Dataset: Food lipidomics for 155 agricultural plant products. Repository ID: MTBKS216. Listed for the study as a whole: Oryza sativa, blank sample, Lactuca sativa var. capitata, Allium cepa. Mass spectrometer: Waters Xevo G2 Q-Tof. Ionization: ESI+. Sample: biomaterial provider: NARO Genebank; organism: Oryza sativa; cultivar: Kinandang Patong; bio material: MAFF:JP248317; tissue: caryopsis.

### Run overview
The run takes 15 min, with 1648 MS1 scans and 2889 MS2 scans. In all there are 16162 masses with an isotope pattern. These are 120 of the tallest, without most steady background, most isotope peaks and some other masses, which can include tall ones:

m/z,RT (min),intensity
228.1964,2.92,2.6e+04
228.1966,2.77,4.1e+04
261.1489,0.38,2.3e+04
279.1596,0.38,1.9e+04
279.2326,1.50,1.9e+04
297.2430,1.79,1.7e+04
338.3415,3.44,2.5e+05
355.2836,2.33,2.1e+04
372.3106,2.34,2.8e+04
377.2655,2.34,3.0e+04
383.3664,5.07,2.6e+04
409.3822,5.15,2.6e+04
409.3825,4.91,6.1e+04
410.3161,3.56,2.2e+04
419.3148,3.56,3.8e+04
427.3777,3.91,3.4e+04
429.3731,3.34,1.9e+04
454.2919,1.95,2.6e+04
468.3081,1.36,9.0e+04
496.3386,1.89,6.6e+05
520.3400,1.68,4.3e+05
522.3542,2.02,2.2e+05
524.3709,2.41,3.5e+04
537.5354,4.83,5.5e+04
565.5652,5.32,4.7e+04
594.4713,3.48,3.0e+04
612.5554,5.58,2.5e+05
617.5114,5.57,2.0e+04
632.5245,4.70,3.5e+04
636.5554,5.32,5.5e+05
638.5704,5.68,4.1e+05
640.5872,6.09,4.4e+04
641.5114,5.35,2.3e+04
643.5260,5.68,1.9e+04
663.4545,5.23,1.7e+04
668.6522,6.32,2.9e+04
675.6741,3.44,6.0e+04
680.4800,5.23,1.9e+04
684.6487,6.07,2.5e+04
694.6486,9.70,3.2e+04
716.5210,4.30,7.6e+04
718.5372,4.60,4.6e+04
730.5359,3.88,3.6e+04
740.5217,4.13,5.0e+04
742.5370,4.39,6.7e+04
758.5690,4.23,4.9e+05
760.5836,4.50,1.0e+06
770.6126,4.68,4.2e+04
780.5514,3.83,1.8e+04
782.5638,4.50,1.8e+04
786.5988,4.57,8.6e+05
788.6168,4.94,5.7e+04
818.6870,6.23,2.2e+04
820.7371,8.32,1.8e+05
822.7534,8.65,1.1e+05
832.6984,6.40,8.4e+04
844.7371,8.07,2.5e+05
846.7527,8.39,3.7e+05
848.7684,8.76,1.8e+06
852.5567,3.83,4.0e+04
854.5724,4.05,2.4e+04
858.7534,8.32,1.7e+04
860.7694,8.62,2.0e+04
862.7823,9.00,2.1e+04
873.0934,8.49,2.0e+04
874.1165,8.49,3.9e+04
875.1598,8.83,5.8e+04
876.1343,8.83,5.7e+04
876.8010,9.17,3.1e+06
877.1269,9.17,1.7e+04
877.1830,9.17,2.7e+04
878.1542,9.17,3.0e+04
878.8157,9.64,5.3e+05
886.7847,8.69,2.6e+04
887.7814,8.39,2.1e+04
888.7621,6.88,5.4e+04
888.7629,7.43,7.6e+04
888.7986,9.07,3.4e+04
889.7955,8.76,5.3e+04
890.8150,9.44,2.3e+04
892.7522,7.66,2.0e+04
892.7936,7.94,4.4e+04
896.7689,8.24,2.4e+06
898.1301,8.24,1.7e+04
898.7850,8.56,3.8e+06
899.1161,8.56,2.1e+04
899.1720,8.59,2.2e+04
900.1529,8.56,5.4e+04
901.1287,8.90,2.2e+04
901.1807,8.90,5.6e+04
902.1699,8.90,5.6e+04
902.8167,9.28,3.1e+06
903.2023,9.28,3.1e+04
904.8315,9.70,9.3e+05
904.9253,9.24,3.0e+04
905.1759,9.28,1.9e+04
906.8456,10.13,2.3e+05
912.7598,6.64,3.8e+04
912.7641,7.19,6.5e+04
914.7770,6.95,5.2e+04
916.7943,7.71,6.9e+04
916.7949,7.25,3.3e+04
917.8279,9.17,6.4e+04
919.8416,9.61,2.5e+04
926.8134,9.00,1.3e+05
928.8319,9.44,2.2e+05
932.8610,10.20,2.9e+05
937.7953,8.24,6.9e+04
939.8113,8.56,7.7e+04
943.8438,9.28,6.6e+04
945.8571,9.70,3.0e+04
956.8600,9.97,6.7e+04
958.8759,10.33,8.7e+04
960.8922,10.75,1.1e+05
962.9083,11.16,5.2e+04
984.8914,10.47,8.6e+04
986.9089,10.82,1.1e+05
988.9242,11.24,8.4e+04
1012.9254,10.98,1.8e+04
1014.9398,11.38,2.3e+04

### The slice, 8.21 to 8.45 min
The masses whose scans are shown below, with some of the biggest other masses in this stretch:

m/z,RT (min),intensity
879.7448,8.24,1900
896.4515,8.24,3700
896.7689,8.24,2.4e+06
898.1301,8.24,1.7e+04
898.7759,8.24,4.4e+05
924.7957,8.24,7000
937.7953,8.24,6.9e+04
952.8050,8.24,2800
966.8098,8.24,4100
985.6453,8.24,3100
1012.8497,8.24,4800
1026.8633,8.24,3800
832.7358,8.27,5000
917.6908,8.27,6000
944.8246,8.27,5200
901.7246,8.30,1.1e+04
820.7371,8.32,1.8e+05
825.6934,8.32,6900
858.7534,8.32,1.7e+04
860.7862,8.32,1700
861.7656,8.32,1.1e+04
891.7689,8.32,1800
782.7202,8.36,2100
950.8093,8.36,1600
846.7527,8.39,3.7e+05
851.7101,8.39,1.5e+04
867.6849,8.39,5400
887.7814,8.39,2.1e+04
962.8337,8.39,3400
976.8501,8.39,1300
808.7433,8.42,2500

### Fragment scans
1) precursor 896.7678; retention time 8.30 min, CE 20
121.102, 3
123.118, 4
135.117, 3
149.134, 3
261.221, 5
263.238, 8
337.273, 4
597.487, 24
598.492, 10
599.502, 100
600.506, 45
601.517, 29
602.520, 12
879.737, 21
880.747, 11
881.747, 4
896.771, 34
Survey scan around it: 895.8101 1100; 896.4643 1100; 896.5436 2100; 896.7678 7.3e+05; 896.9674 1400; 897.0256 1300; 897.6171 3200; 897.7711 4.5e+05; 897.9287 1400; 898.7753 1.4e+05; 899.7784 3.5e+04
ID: Composition C57H102NO6+; not identified further.

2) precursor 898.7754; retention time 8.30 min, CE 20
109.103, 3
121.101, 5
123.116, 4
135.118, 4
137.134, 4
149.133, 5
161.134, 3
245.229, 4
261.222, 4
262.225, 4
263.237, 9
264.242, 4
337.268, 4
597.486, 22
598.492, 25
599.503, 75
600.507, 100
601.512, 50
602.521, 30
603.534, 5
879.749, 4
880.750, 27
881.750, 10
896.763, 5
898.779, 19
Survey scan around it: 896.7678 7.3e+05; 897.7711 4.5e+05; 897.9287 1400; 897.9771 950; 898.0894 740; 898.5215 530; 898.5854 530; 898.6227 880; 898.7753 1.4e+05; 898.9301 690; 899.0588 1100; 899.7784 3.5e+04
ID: Composition C57H102NO6+; not identified further. What was isolated is the M+2 isotope of that ion.

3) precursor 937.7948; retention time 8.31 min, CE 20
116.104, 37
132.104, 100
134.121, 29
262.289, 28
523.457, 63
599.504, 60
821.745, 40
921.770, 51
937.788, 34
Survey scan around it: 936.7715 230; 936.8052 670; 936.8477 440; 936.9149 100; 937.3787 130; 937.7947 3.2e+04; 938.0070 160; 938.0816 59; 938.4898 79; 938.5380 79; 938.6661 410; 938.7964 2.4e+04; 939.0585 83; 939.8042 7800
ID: Composition C59H105N2O6+; not identified further. Another ion of the same compound would help confirm this.
Peaks:
m/z 921.770 C58H101N2O6+ (loss of CH4)
m/z 821.745 C55H97O4+
m/z 599.504 C34H67N2O6+
m/z 523.457 C36H59O2+

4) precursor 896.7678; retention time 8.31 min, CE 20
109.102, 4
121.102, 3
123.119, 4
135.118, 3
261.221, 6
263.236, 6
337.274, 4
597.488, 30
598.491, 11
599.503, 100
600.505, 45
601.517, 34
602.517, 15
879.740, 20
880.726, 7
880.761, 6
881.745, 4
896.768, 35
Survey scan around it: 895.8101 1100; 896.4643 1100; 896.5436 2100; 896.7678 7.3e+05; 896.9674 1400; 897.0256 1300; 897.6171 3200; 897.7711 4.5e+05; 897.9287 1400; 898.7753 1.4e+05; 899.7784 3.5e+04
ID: Composition C57H102NO6+; not identified further. A better scan would help confirm this.

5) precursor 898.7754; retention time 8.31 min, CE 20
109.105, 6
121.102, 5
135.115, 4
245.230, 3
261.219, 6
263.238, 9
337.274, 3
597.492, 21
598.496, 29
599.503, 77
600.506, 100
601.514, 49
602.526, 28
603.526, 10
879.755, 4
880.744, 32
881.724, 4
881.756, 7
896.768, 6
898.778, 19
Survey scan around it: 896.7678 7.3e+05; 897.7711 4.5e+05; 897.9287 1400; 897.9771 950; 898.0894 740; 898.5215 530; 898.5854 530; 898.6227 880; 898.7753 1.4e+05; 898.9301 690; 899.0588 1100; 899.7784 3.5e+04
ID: Composition C57H102NO6+; not identified further. Likely class: Glycerolipids. What was isolated is the M+2 isotope of that ion.

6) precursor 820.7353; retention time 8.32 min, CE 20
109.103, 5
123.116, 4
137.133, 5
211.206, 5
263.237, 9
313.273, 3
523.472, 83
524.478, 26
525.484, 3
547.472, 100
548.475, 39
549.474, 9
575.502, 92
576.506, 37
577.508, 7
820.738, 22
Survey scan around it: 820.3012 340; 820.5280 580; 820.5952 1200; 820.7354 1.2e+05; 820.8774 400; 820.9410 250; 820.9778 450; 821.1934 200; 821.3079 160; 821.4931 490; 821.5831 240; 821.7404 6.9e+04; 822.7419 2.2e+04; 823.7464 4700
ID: Composition C51H98NO6+; not identified further. A better scan would help confirm this.

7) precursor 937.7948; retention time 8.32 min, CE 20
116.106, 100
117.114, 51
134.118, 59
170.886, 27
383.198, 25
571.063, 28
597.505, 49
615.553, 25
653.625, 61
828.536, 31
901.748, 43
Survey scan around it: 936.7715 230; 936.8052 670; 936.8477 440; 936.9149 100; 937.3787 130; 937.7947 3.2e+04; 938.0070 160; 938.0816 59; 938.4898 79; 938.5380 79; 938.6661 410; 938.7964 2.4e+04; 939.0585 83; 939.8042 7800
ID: Composition C59H105N2O6+; not identified further. Another ion of the same compound would help confirm this.

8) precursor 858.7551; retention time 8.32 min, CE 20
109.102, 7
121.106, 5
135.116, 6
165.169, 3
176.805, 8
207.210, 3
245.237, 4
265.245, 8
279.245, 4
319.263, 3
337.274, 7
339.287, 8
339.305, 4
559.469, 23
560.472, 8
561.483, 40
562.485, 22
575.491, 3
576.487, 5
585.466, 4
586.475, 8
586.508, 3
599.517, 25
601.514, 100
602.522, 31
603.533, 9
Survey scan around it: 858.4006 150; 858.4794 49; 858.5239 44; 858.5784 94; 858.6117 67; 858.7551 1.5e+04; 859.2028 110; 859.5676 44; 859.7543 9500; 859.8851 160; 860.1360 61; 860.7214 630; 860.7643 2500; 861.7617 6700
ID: Composition C54H100NO6+; not identified further. Likely class: Glycerolipids. A better scan would help confirm this.
Peaks:
m/z 602.522 C38H68NO4+
m/z 601.514 C38H67NO4+•
m/z 562.485 C35H64NO4+
m/z 337.274 C21H37O3+
m/z 109.102 C8H13+

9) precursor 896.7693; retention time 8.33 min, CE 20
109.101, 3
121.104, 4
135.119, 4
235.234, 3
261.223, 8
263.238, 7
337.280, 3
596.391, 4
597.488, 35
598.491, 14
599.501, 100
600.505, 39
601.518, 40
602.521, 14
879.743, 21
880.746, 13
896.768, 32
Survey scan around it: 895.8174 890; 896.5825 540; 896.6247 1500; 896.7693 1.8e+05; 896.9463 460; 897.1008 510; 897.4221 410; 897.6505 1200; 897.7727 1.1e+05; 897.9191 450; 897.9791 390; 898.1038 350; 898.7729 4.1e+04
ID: Composition C57H102NO6+; not identified further.

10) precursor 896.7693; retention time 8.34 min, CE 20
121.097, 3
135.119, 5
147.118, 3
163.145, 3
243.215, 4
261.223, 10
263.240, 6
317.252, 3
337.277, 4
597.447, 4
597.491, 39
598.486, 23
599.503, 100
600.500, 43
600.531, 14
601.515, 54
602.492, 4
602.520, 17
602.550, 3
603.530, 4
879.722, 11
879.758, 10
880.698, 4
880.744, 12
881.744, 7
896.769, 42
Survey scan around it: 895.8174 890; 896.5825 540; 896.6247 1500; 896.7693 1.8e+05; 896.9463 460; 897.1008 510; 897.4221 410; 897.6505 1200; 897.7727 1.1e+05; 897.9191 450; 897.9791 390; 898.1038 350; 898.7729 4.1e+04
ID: Composition C57H102NO6+; not identified further. A better scan would help confirm this.

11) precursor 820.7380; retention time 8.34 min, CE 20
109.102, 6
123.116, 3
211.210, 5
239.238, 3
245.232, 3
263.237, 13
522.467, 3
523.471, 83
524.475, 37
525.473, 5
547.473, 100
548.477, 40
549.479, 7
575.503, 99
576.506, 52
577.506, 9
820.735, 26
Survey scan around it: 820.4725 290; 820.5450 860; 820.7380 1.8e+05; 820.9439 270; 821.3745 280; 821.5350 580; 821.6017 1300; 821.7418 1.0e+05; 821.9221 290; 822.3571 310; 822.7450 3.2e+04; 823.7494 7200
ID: Composition C51H98NO6+; not identified further. A better scan would help confirm this.

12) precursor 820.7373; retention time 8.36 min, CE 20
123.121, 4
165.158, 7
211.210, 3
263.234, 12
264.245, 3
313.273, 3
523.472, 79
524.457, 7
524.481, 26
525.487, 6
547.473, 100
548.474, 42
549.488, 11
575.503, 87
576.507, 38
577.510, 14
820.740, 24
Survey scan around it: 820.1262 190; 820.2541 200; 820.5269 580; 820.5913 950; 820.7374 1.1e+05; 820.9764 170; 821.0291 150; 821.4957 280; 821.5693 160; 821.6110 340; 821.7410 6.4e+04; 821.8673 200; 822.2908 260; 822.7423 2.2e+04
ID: Composition C51H98NO6+; not identified further. A better scan would help confirm this.

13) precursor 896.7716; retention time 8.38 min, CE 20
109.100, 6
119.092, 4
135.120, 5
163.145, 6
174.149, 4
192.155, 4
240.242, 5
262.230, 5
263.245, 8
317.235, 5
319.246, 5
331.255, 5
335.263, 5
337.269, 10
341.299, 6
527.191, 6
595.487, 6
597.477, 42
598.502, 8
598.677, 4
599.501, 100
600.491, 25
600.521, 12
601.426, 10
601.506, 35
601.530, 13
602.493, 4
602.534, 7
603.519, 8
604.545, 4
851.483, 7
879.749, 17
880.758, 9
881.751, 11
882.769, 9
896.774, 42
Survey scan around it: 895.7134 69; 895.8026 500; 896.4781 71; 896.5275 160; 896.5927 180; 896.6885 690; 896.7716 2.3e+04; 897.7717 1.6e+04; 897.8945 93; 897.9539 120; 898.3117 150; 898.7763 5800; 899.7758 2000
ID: Composition C57H102NO6+; not identified further.

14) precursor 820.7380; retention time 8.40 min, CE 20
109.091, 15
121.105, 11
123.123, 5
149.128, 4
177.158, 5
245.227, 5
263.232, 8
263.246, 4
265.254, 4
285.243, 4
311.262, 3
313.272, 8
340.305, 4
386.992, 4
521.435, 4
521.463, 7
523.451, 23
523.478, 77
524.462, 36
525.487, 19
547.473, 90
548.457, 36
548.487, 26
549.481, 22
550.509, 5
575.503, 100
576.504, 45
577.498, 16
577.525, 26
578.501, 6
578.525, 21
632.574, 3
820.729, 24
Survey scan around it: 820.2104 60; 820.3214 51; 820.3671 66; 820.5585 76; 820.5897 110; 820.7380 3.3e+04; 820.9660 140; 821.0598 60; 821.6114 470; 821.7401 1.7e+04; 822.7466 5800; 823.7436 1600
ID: Composition C51H98NO6+; not identified further.

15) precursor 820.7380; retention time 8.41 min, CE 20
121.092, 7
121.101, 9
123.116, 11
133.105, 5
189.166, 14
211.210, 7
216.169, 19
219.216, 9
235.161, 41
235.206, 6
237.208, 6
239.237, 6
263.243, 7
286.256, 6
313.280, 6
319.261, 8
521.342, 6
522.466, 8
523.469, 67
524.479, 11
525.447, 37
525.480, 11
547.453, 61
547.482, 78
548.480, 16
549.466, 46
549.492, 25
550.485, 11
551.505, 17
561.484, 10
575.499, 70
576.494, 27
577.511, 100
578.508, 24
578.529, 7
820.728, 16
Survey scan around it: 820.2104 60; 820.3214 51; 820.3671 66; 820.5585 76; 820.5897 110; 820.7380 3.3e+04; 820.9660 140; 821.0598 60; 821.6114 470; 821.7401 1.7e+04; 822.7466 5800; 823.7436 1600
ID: Composition C51H98NO6+; not identified further.

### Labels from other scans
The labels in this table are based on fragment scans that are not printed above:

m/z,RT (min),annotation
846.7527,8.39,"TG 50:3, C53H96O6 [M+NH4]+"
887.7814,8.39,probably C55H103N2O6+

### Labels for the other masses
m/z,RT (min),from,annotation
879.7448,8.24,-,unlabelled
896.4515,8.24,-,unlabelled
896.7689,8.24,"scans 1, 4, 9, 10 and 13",probably C57H102NO6+
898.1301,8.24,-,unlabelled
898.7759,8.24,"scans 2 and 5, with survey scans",probably an isotope peak of 896.7689
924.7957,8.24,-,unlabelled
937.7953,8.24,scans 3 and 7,probably C59H105N2O6+
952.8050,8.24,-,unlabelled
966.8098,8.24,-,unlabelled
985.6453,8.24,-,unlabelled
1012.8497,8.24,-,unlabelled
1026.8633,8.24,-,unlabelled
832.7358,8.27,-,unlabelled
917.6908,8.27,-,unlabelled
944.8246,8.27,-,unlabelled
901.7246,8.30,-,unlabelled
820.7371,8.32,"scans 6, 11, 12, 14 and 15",probably C51H98NO6+
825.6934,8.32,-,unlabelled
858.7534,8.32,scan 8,probably C54H100NO6+
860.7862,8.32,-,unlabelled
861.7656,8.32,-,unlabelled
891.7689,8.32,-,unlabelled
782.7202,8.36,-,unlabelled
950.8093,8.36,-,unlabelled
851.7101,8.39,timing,probably [M+Na]+ of the molecule that gives 846.7527 (TG 50:3)
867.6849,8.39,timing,probably [M+K]+ of the molecule that gives 846.7527 (TG 50:3)
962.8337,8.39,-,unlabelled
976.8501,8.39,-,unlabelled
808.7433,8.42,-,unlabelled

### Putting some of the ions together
- At 8.39 min, 3 masses probably come from one molecule, TG 50:3 (C53H96O6): 846.7527 [M+NH4]+, 851.7101 [M+Na]+ and 867.6849 [M+K]+.